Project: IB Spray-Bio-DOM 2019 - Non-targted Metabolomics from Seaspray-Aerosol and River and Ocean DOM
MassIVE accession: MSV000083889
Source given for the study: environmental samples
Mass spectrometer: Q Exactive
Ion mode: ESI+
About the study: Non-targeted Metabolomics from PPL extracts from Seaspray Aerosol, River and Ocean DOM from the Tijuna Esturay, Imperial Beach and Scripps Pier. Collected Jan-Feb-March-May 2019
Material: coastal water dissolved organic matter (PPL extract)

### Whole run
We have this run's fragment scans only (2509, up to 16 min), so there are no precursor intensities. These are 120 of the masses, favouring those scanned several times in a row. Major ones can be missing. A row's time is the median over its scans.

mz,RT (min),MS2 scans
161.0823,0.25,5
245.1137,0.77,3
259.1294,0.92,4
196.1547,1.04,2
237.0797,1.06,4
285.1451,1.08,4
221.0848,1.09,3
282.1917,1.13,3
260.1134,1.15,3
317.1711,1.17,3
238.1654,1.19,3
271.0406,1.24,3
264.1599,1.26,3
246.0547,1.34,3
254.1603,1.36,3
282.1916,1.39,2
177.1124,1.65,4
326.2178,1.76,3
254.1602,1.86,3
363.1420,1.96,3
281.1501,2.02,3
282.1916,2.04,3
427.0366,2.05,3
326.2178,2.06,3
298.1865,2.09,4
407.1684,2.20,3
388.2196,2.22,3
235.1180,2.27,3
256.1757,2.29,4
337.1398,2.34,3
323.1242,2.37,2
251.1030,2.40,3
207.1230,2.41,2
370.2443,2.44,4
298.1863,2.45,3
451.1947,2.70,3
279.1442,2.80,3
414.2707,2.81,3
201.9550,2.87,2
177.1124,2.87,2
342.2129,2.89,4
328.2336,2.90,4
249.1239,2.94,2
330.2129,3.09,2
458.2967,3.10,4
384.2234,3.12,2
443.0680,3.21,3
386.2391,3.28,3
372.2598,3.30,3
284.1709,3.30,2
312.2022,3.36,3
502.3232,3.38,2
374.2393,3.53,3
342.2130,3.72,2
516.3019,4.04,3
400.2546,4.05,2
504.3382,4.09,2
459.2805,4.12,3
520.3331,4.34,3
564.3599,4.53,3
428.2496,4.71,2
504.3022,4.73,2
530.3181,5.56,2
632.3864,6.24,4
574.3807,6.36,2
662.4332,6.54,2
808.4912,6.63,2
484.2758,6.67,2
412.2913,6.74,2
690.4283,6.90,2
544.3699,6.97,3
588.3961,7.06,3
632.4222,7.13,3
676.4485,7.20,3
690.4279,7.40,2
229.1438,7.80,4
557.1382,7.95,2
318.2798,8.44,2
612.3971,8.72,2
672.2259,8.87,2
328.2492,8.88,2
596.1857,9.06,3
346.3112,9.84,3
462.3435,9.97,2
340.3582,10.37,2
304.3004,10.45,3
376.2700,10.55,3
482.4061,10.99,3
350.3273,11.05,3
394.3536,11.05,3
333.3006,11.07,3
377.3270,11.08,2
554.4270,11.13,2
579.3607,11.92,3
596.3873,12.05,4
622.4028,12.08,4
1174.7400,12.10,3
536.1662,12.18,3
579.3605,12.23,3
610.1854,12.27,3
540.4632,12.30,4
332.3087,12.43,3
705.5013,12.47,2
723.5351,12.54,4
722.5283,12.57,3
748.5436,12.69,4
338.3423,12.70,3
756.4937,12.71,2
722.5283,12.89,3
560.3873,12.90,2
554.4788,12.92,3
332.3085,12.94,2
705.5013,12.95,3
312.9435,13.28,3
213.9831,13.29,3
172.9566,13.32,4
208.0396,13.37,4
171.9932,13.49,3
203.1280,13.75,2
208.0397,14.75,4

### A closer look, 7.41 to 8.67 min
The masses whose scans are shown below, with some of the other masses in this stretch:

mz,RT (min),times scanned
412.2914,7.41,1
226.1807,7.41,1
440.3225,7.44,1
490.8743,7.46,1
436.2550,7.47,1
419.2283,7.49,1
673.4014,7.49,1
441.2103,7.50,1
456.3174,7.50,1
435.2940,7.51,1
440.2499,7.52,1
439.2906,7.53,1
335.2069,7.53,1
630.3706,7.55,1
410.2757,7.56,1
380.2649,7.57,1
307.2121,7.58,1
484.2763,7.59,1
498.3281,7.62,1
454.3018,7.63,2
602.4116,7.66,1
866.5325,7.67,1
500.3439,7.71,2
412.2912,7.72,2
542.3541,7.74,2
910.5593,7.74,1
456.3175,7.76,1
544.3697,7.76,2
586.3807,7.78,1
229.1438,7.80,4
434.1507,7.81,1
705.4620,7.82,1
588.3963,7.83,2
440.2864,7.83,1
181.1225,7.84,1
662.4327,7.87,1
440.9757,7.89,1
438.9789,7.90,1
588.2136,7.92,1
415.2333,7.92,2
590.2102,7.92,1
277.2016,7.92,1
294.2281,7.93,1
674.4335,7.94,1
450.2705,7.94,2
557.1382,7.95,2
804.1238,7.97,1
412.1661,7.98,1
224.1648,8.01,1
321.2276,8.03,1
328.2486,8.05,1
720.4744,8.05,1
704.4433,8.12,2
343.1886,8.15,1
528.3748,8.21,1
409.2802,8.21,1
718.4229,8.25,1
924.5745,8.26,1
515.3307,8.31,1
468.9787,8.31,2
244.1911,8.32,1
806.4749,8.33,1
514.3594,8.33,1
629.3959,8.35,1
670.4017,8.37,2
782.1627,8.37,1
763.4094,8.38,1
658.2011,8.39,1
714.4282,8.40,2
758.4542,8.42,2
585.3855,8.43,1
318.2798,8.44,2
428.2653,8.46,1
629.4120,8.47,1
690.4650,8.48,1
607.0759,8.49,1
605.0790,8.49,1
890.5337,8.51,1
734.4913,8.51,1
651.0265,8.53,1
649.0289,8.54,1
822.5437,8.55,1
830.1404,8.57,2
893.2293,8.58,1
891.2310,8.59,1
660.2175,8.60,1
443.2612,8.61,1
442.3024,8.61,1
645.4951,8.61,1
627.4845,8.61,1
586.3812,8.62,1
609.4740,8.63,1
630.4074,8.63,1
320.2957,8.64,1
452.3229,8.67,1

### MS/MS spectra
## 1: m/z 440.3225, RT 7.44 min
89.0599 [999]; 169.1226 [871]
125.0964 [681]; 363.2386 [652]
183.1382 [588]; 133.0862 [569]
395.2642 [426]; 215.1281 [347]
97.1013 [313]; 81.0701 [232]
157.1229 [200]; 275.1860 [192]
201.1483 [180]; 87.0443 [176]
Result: Ion formula probably C21H46NO8+.
Peak formulas, by exact mass: 81.0701 C6H9+ | 87.0443 C4H7O2+ | 89.0599 C4H9O2+ | 97.1013 C7H13+ | 125.0964 C8H13O+ | 157.1229 C9H17O2+ | 169.1226 C10H17O2+ | 183.1382 C11H19O2+ | 201.1483 C11H21O3+ | 215.1281 C11H19O4+ | 363.2386 C18H35O7+ | 395.2642 C19H39O8+ (loss of C2H7N)

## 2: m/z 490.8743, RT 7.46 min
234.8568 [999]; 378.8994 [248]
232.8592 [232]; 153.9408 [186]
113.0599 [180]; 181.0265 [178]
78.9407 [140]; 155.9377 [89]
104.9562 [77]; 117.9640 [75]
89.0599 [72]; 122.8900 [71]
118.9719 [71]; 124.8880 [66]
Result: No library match. No formula scored well. By mass alone: 113.0599 C6H9O2+, 89.0599 C4H9O2+.

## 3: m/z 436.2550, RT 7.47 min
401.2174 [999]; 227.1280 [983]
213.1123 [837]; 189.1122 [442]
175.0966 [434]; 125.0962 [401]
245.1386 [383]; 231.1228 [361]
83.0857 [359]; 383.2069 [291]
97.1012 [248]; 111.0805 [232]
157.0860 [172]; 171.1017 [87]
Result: Ion formula probably C20H38NO9+.
Peak formulas, by exact mass: 83.0857 C6H11+ | 97.1012 C7H13+ | 111.0805 C7H11O+ | 125.0962 C8H13O+ | 157.0860 C8H13O3+ | 171.1017 C9H15O3+ | 175.0966 C8H15O4+ | 189.1122 C9H17O4+ | 213.1123 C11H17O4+ | 227.1280 C12H19O4+ | 231.1228 C11H19O5+ | 245.1386 C12H21O5+ (loss of C8H17NO4) | 383.2069 C20H31O7+ (loss of 2 H2O + NH3) | 401.2174 C20H33O8+ (loss of H2O + NH3)

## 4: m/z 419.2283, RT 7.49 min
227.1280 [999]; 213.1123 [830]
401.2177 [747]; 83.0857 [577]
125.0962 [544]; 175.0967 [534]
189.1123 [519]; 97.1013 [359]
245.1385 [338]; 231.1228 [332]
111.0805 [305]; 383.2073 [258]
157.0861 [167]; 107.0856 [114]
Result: Ion formula probably C20H35O9+.
Peak formulas, by exact mass: 83.0857 C6H11+ | 97.1013 C7H13+ | 107.0856 C8H11+ | 111.0805 C7H11O+ | 125.0962 C8H13O+ | 157.0861 C8H13O3+ | 175.0967 C8H15O4+ | 189.1123 C9H17O4+ | 213.1123 C11H17O4+ | 227.1280 C12H19O4+ (loss of C8H16O5) | 231.1228 C11H19O5+ (loss of C9H16O4) | 245.1385 C12H21O5+ (loss of C8H14O4) | 383.2073 C20H31O7+ (loss of 2 H2O) | 401.2177 C20H33O8+ (loss of H2O)

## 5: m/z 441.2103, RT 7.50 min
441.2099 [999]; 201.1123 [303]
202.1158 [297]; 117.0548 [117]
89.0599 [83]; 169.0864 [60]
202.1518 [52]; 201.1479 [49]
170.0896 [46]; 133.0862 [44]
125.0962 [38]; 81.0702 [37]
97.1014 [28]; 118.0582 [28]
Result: Ion formula probably C20H34NaO9+.
Peak formulas, by exact mass: 81.0702 C6H9+ | 89.0599 C4H9O2+ | 97.1014 C7H13+ | 117.0548 C5H9O3+ | 125.0962 C8H13O+ | 169.0864 C9H13O3+ | 201.1123 C10H17O4+ | 441.2099 precursor

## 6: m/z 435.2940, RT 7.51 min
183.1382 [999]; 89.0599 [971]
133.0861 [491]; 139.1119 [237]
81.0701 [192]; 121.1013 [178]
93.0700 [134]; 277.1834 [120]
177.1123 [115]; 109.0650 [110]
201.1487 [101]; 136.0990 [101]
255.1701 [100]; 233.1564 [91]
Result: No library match. No formula scored well. By mass alone: 139.1119 C9H15O+, 121.1013 C9H13+, 109.0650 C7H9O+, 93.0700 C7H9+, 89.0599 C4H9O2+, 81.0701 C6H9+. Possible markers: 89.0599 (polyethylene glycol unit).

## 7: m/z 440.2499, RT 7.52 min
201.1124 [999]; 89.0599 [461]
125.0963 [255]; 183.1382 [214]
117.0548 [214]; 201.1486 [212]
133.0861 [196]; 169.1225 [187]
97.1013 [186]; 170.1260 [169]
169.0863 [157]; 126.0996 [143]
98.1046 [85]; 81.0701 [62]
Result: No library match. Formula candidates: C19H38NO10+, score 0.65. The first would be C19H34O10 as [M+NH4]+. Under C19H38NO10+: peaks explained: 201.1486 C11H21O3+, 201.1124 C10H17O4+, 183.1382 C11H19O2+, 169.1225 C10H17O2+, 169.0863 C9H13O3+, 125.0963 C8H13O+, 117.0548 C5H9O3+, 97.1013 C7H13+, 89.0599 C4H9O2+, 81.0701 C6H9+.

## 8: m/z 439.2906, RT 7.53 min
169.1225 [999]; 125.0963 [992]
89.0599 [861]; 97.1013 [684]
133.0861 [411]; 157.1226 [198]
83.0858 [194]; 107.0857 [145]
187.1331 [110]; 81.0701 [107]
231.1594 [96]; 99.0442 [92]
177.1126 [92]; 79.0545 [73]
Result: Ion formula probably C21H43O9+. Another ion of the same compound would help confirm this.
Peak formulas, by exact mass: 79.0545 C6H7+ | 81.0701 C6H9+ | 83.0858 C6H11+ | 89.0599 C4H9O2+ | 97.1013 C7H13+ | 99.0442 C5H7O2+ | 107.0857 C8H11+ | 125.0963 C8H13O+ | 157.1226 C9H17O2+ | 169.1225 C10H17O2+ | 177.1126 C8H17O4+ | 187.1331 C10H19O3+ | 231.1594 C12H23O4+

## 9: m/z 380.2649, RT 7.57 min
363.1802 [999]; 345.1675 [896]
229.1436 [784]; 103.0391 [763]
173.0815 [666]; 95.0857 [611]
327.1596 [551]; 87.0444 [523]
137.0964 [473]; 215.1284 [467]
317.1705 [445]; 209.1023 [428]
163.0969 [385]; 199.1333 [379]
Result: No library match. No formula scored well. By mass alone: 173.0815 C8H13O4+, 163.0969 C7H15O4+, 137.0964 C9H13O+, 103.0391 C4H7O3+, 95.0857 C7H11+, 87.0444 C4H7O2+.

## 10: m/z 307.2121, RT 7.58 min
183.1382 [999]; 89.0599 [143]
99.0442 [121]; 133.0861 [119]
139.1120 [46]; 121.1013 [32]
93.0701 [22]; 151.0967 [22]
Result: Ion C15H31O6+, likely [M+H]+ of C15H30O6; structure open. Some main peaks are unassigned, so the spectrum may be mixed.

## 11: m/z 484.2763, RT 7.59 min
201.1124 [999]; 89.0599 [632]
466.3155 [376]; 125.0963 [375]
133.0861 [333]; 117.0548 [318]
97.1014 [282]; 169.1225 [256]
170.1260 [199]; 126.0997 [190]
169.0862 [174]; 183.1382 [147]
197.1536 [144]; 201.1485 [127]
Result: Ion C21H42NO11+, likely [M+NH4]+ of C21H38O11; structure open. This scan alone may not settle the call.
Peak formulas, by exact mass: 89.0599 C4H9O2+ | 97.1014 C7H13+ | 117.0548 C5H9O3+ | 125.0963 C8H13O+ | 169.0862 C9H13O3+ | 169.1225 C10H17O2+ | 183.1382 C11H19O2+ | 197.1536 C12H21O2+ | 201.1124 C10H17O4+ | 201.1485 C11H21O3+

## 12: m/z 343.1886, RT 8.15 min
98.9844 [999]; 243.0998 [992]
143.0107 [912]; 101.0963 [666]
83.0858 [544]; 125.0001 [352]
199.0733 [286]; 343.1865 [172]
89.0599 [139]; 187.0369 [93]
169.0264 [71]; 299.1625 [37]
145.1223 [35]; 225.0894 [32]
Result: Tentatively bis(2-butoxyethyl) 2-hydroxyethyl phosphate, CCCCOCCOP(=O)(OCCO)OCCOCCCC (C14H31O7P, [M+H]+).
Peak formulas, by exact mass: 83.0858 C6H11+ | 89.0599 C4H9O2+ | 98.9844 H4O4P+ | 101.0963 C6H13O+ | 125.0001 C2H6O4P+ | 143.0107 C2H8O5P+ | 169.0264 C4H10O5P+ (loss of C10H22O2) | 187.0369 C4H12O6P+ (loss of C10H20O) | 199.0733 C6H16O5P+ (loss of C8H16O2) | 243.0998 C8H20O6P+ (loss of C6H12O) | 343.1865 precursor
Chance of each structure for C14H31O7P [M+H]+: bis(2-butoxyethyl) 2-hydroxyethyl phosphate, CCCCOCCOP(=O)(OCCO)OCCOCCCC (0.63) | CCCCOCCOCCOP(=O)(O)OCCOCCCC (in silico) (0.05) | not listed (0.32)

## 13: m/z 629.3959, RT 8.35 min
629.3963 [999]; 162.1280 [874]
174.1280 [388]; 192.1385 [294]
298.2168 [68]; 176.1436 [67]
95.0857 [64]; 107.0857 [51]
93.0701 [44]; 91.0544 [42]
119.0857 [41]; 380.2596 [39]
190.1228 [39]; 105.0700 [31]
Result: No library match. Formula candidates: C39H53N2O5+, score 0.45. By mass alone: 174.1280 C12H16N+, 162.1280 C11H16N+, 107.0857 C8H11+, 95.0857 C7H11+, 93.0701 C7H9+.

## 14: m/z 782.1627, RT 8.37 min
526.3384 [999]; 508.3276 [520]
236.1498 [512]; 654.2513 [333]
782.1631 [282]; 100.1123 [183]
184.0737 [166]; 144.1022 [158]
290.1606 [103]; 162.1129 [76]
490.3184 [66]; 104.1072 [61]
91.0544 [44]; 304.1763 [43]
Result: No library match. No formula scored well. By mass alone: 162.1129 C7H16NO3+, 144.1022 C7H14NO2+, 104.1072 C5H14NO+, 100.1123 C6H14N+.

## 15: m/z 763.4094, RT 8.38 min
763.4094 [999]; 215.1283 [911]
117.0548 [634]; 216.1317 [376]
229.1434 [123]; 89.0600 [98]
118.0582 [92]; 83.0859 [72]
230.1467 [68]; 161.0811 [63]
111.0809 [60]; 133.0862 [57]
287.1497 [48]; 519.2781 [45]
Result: Ion C35H64NaO16+, likely [M+Na]+ of C35H64O16; structure open. Another ion of the same compound would help confirm this.
Peak formulas, by exact mass: 83.0859 C6H11+ | 89.0600 C4H9O2+ | 111.0809 C7H11O+ | 117.0548 C5H9O3+ | 161.0811 C7H13O4+ | 215.1283 C11H19O4+ | 229.1434 C12H21O4+ | 287.1497 C14H23O6+ | 519.2781 C23H44NaO11+ | 763.4094 precursor

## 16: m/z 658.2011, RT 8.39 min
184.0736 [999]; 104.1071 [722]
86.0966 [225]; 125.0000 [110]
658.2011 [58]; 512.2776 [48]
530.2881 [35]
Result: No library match. No formula scored well. By mass alone: 104.1071 C5H14NO+, 86.0966 C5H12N+. Possible markers: 104.1071 (choline).

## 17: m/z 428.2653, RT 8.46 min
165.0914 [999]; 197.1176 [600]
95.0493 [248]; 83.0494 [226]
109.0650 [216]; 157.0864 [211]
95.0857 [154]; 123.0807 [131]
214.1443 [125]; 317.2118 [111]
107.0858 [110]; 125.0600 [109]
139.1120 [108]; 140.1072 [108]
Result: Ion C22H38NO7+, likely [M+H]+ of C22H37NO7; structure open.
Peak formulas, by exact mass: 83.0494 C5H7O+ | 95.0493 C6H7O+ | 95.0857 C7H11+ | 107.0858 C8H11+ | 109.0650 C7H9O+ | 123.0807 C8H11O+ | 125.0600 C7H9O2+ | 139.1120 C9H15O+ | 140.1072 C8H14NO+ | 157.0864 C8H13O3+ | 165.0914 C10H13O2+ | 197.1176 C11H17O3+ | 214.1443 C11H20NO3+ | 317.2118 C20H29O3+

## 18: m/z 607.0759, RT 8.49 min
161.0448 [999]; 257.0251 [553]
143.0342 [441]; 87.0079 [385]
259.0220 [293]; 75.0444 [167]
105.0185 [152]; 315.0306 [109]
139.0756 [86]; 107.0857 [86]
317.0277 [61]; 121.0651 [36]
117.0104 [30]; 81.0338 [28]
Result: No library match. No formula scored well. By mass alone: 161.0448 C6H9O5+, 143.0342 C6H7O4+, 139.0756 C8H11O2+, 107.0857 C8H11+, 105.0185 C3H5O4+, 87.0079 C3H3O3+, 75.0444 C3H7O2+.

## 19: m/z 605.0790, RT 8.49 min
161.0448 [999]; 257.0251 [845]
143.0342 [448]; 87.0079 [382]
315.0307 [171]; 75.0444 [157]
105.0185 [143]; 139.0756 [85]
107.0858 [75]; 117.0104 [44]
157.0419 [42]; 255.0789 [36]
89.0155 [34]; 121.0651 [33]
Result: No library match. Formula candidates: C18H27N2O17P2+, score 0.81. The first would be C18H26N2O17P2 as [M+H]+. Under C18H27N2O17P2+: assigned product ions: 161.0448 C6H9O5+, 143.0342 C6H7O4+, 139.0756 C8H11O2+, 107.0858 C8H11+, 105.0185 C3H5O4+, 87.0079 C3H3O3+, 75.0444 C3H7O2+.

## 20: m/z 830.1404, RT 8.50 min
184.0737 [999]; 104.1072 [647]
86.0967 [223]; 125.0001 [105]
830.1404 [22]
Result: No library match. No formula scored well. By mass alone: 104.1072 C5H14NO+, 86.0967 C5H12N+. Possible markers: 104.1072 (choline).

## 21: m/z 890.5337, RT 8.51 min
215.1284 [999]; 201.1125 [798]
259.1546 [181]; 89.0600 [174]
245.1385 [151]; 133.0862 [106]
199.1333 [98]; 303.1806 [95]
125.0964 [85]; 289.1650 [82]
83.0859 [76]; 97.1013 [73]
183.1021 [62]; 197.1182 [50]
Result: Ion formula probably C41H80NO19+.
Peak formulas, by exact mass: 83.0859 C6H11+ | 89.0600 C4H9O2+ | 97.1013 C7H13+ | 125.0964 C8H13O+ | 183.1021 C10H15O3+ | 197.1182 C11H17O3+ | 199.1333 C11H19O3+ | 201.1125 C10H17O4+ | 215.1284 C11H19O4+ | 245.1385 C12H21O5+ | 259.1546 C13H23O5+ | 289.1650 C14H25O6+ | 303.1806 C15H27O6+
Chance of each structure for C41H76O19 [M+NH4]+: O=C(O)CCCCCCCC(=O)OCCOCCOCCOCCOCCOCCOCCOCCOCCOCCOCCOCCOC(=O)CCCCCCC(=O)O (in silico) (0.13) | not listed (0.87)

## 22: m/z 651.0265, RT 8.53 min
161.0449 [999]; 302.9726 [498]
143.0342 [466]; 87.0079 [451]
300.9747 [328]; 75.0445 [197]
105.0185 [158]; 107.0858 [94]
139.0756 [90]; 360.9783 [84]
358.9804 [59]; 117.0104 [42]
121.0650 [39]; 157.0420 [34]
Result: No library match. No formula scored well. By mass alone: 161.0449 C6H9O5+, 143.0342 C6H7O4+, 139.0756 C8H11O2+, 107.0858 C8H11+, 105.0185 C3H5O4+, 87.0079 C3H3O3+, 75.0445 C3H7O2+.

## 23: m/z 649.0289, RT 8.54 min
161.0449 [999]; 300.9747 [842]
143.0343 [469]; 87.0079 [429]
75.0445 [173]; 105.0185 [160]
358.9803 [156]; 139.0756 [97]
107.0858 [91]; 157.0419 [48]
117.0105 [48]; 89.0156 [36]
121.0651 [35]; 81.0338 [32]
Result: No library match. No formula scored well. By mass alone: 161.0449 C6H9O5+, 143.0343 C6H7O4+, 139.0756 C8H11O2+, 107.0858 C8H11+, 105.0185 C3H5O4+, 87.0079 C3H3O3+, 75.0445 C3H7O2+.

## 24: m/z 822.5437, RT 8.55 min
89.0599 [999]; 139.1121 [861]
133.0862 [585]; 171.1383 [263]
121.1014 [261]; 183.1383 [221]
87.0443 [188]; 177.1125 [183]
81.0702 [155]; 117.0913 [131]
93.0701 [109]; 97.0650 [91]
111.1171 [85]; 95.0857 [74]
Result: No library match. No formula scored well. By mass alone: 171.1383 C10H19O2+, 139.1121 C9H15O+, 121.1014 C9H13+, 117.0913 C6H13O2+, 111.1171 C8H15+, 97.0650 C6H9O+, 95.0857 C7H11+, 93.0701 C7H9+, 89.0599 C4H9O2+, 87.0443 C4H7O2+, 81.0702 C6H9+. Possible markers: 89.0599 (polyethylene glycol unit).

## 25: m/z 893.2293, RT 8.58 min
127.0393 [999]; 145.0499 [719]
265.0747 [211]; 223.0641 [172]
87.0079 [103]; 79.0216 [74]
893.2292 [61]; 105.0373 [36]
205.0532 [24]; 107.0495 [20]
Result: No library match. No formula scored well. By mass alone: 145.0499 C6H9O4+, 127.0393 C6H7O3+, 87.0079 C3H3O3+.

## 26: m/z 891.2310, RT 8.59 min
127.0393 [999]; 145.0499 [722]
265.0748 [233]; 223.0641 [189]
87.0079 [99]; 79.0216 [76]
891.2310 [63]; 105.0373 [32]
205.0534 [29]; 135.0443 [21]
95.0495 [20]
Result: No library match. No formula scored well. By mass alone: 145.0499 C6H9O4+, 127.0393 C6H7O3+, 87.0079 C3H3O3+.

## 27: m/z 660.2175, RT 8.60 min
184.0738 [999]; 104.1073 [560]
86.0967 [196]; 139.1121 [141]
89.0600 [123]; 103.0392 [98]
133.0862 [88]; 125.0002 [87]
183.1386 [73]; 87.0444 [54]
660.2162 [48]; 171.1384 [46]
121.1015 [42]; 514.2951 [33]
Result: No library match. Formula candidates: C32H35N3NaO11+, score 0.35. By mass alone: 139.1121 C9H15O+, 104.1073 C5H14NO+, 103.0392 C4H7O3+, 89.0600 C4H9O2+, 87.0444 C4H7O2+, 86.0967 C5H12N+. Possible markers: 104.1073 (choline).

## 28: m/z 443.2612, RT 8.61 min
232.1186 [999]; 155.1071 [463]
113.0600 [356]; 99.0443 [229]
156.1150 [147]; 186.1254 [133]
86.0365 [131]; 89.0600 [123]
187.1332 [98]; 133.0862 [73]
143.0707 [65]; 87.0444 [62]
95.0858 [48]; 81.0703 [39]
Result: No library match. No formula scored well. By mass alone: 155.1071 C9H15O2+, 143.0707 C7H11O3+, 113.0600 C6H9O2+, 99.0443 C5H7O2+, 89.0600 C4H9O2+, 87.0444 C4H7O2+.

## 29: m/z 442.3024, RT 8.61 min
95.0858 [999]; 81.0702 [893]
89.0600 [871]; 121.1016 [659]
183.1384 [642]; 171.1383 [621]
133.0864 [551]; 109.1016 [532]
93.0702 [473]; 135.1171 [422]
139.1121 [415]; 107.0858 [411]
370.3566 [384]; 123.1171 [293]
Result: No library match. Formula candidates: C20H44NO9+, score 0.73. Under C20H44NO9+: assigned ions: 183.1384 C11H19O2+, 171.1383 C10H19O2+, 139.1121 C9H15O+, 135.1171 C10H15+, 123.1171 C9H15+, 121.1016 C9H13+, 109.1016 C8H13+, 107.0858 C8H11+, 95.0858 C7H11+, 93.0702 C7H9+, 89.0600 C4H9O2+, 81.0702 C6H9+.

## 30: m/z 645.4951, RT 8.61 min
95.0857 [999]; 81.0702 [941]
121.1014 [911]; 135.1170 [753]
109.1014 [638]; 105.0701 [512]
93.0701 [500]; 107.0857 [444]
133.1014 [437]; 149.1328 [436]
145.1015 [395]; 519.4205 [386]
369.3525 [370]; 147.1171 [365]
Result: Ion formula probably C36H69O9+. Another ion of the same compound would help confirm this.
Peak formulas, by exact mass: 81.0702 C6H9+ | 93.0701 C7H9+ | 95.0857 C7H11+ | 105.0701 C8H9+ | 107.0857 C8H11+ | 109.1014 C8H13+ | 121.1014 C9H13+ | 135.1170 C10H15+ | 145.1015 C11H13+ | 147.1171 C11H15+ | 149.1328 C11H17+

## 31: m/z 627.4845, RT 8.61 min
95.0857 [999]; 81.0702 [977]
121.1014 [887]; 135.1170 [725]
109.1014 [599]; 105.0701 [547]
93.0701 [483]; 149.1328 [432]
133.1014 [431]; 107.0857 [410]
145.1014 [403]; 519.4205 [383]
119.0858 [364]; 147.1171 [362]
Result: Ion C36H67O8+, likely [M+H]+ of C36H66O8; structure open.
Peak formulas, by exact mass: 81.0702 C6H9+ | 93.0701 C7H9+ | 95.0857 C7H11+ | 105.0701 C8H9+ | 107.0857 C8H11+ | 109.1014 C8H13+ | 119.0858 C9H11+ | 121.1014 C9H13+ | 135.1170 C10H15+ | 145.1014 C11H13+ | 147.1171 C11H15+ | 149.1328 C11H17+

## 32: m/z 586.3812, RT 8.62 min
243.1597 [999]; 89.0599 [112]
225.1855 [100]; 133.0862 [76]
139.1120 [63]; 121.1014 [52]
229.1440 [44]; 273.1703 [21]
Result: Ion C27H56NO12+, likely [M+NH4]+ of C27H52O12; structure open.
Peak formulas, by exact mass: 89.0599 C4H9O2+ | 121.1014 C9H13+ | 139.1120 C9H15O+ | 225.1855 C14H25O2+ | 229.1440 C12H21O4+ | 243.1597 C13H23O4+

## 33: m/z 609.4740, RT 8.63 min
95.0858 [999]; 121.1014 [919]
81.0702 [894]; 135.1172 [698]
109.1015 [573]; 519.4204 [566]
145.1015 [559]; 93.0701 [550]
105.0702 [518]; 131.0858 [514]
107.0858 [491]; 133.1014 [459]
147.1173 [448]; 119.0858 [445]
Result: Elutes with scan 31, and the two masses fit one molecule, C36H66O8, as [M+H]+ there and [M+H-H2O]+ here. The ion is then C36H65O7+.
Peak formulas, by exact mass: 81.0702 C6H9+ | 93.0701 C7H9+ | 95.0858 C7H11+ | 105.0702 C8H9+ | 107.0858 C8H11+ | 109.1015 C8H13+ | 119.0858 C9H11+ | 121.1014 C9H13+ | 131.0858 C10H11+ | 135.1172 C10H15+ | 145.1015 C11H13+ | 147.1173 C11H15+ | 519.4204 C36H55O2+

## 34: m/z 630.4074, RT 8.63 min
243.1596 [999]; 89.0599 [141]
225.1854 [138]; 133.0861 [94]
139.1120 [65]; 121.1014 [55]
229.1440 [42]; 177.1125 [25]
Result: Ion C29H60NO13+, likely [M+NH4]+ of C29H56O13; structure open.
Peak formulas, by exact mass: 89.0599 C4H9O2+ | 121.1014 C9H13+ | 139.1120 C9H15O+ | 225.1854 C14H25O2+ | 229.1440 C12H21O4+ | 243.1596 C13H23O4+

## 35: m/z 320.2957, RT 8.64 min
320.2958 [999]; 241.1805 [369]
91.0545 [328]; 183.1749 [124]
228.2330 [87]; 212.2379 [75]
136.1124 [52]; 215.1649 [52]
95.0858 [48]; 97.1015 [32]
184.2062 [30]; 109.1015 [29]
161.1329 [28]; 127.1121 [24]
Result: Ion C21H38NO+, likely [M]+ of C21H38NO; structure open.
Peak formulas, by exact mass: 91.0545 C7H7+ | 95.0858 C7H11+ | 97.1015 C7H13+ | 109.1015 C8H13+ | 127.1121 C8H15O+ (loss of C13H23N) | 136.1124 C9H14N+ (loss of C12H24O) | 161.1329 C12H17+ (loss of C9H21NO) | 183.1749 C12H23O+ (loss of C9H15N) | 184.2062 C12H26N+ (loss of C9H12O) | 212.2379 C14H30N+ (loss of C7H8O) | 228.2330 C14H30NO+ (loss of C7H8) | 320.2958 precursor

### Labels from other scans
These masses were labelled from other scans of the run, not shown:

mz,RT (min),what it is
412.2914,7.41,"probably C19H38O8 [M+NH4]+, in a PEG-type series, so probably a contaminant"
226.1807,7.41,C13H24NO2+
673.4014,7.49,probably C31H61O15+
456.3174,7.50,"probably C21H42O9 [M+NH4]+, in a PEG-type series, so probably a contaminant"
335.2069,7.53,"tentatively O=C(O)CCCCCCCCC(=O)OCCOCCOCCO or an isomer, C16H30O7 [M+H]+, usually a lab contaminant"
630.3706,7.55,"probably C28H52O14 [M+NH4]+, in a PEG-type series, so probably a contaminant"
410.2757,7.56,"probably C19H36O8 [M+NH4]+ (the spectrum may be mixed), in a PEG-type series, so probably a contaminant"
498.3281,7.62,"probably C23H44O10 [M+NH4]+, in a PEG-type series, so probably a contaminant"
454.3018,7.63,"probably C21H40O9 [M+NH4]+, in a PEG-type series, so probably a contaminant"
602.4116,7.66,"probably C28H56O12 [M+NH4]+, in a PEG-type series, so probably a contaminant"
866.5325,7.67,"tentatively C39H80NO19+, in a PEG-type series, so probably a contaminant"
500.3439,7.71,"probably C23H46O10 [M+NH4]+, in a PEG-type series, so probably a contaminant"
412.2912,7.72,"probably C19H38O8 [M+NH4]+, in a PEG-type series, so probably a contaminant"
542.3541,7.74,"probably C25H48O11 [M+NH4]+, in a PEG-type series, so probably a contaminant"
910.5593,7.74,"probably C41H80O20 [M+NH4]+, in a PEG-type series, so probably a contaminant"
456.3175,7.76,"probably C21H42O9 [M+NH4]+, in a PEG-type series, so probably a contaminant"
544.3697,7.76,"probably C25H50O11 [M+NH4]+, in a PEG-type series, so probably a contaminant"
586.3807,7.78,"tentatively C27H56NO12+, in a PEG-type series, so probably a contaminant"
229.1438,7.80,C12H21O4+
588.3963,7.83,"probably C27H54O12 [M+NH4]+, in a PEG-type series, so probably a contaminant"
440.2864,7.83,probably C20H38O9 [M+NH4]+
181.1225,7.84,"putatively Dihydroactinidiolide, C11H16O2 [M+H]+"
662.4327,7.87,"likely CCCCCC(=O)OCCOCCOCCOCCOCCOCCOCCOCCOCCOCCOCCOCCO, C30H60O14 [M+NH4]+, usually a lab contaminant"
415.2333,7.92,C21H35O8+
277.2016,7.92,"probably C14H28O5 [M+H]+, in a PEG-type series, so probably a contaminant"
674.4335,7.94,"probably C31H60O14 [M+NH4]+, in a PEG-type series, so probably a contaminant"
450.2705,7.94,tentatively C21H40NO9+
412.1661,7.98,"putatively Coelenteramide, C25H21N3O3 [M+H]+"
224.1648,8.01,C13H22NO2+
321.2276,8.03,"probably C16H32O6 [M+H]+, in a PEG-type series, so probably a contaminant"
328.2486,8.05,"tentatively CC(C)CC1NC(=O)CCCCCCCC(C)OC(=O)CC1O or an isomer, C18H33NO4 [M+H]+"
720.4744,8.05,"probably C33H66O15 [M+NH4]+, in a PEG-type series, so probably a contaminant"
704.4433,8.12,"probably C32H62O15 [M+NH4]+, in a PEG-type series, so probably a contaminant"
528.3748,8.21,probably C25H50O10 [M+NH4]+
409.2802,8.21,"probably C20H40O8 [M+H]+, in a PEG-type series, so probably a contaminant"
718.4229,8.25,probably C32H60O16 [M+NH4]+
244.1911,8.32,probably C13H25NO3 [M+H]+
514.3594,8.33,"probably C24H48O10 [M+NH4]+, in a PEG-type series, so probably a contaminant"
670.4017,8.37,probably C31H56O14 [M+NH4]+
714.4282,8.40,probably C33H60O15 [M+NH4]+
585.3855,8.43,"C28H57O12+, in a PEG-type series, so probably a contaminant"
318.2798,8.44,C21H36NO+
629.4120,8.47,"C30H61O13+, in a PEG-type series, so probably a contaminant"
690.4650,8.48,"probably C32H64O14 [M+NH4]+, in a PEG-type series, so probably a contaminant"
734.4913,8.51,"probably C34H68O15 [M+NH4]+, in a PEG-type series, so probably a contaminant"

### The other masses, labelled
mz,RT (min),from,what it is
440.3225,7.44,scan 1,tentatively C21H46NO8+
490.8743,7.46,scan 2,no label
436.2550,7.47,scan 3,tentatively C20H38NO9+
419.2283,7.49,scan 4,tentatively C20H35O9+
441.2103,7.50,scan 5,tentatively C20H34NaO9+
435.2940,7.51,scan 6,no label
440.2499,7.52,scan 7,no label
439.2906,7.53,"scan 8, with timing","probably [M+H]+ of the molecule that gives 456.3174 (C21H42O9), in a PEG-type series, so probably a contaminant"
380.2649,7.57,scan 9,no label
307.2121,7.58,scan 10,probably C15H30O6 [M+H]+ (the spectrum may be mixed)
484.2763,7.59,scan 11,probably C21H38O11 [M+NH4]+
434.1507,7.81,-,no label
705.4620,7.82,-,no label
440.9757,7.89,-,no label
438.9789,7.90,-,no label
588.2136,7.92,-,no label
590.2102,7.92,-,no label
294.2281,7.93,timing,"probably [M+NH4]+ of the molecule that gives 277.2016 (C14H28O5), in a PEG-type series, so probably a contaminant"
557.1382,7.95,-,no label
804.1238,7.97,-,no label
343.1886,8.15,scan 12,"tentatively bis(2-butoxyethyl) 2-hydroxyethyl phosphate, C14H31O7P [M+H]+, usually a lab contaminant"
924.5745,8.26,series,"probably an ethoxylated polymer, one of a series 44.026 Da apart in neutral mass"
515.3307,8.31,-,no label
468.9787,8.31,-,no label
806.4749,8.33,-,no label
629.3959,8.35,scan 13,no label
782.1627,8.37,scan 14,no label
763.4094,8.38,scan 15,probably C35H64O16 [M+Na]+
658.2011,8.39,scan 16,no label
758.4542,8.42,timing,probably [M+NH4]+ of the molecule that gives 763.4094 (C35H64O16)
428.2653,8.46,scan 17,probably C22H37NO7 [M+H]+
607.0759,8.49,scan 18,no label
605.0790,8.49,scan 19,no label
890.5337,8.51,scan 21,tentatively C41H80NO19+
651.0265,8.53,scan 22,no label
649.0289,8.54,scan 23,no label
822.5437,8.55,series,"probably an ethoxylated polymer, one of a series 44.026 Da apart in neutral mass"
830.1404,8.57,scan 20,no label
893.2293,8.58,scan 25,no label
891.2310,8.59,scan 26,no label
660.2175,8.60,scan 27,no label
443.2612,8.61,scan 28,no label
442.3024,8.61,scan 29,no label
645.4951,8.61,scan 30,tentatively C36H69O9+
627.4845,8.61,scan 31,probably C36H66O8 [M+H]+
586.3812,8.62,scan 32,"probably C27H52O12 [M+NH4]+, in a PEG-type series, so probably a contaminant"
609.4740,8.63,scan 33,tentatively C36H65O7+
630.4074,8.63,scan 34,"probably C29H56O13 [M+NH4]+, in a PEG-type series, so probably a contaminant"
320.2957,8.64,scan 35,probably C21H38NO [M]+
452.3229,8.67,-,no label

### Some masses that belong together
- At 7.50 min, 2 masses probably come from one molecule, C21H42O9, in a PEG-type series, so probably a contaminant: 456.3174 [M+NH4]+ and 439.2906 [M+H]+.
- At 7.92 min, 2 masses probably come from one molecule, C14H28O5, in a PEG-type series, so probably a contaminant: 277.2016 [M+H]+ and 294.2281 [M+NH4]+.
- At 8.38 min, 2 masses probably come from one molecule, C35H64O16: 763.4094 [M+Na]+ and 758.4542 [M+NH4]+.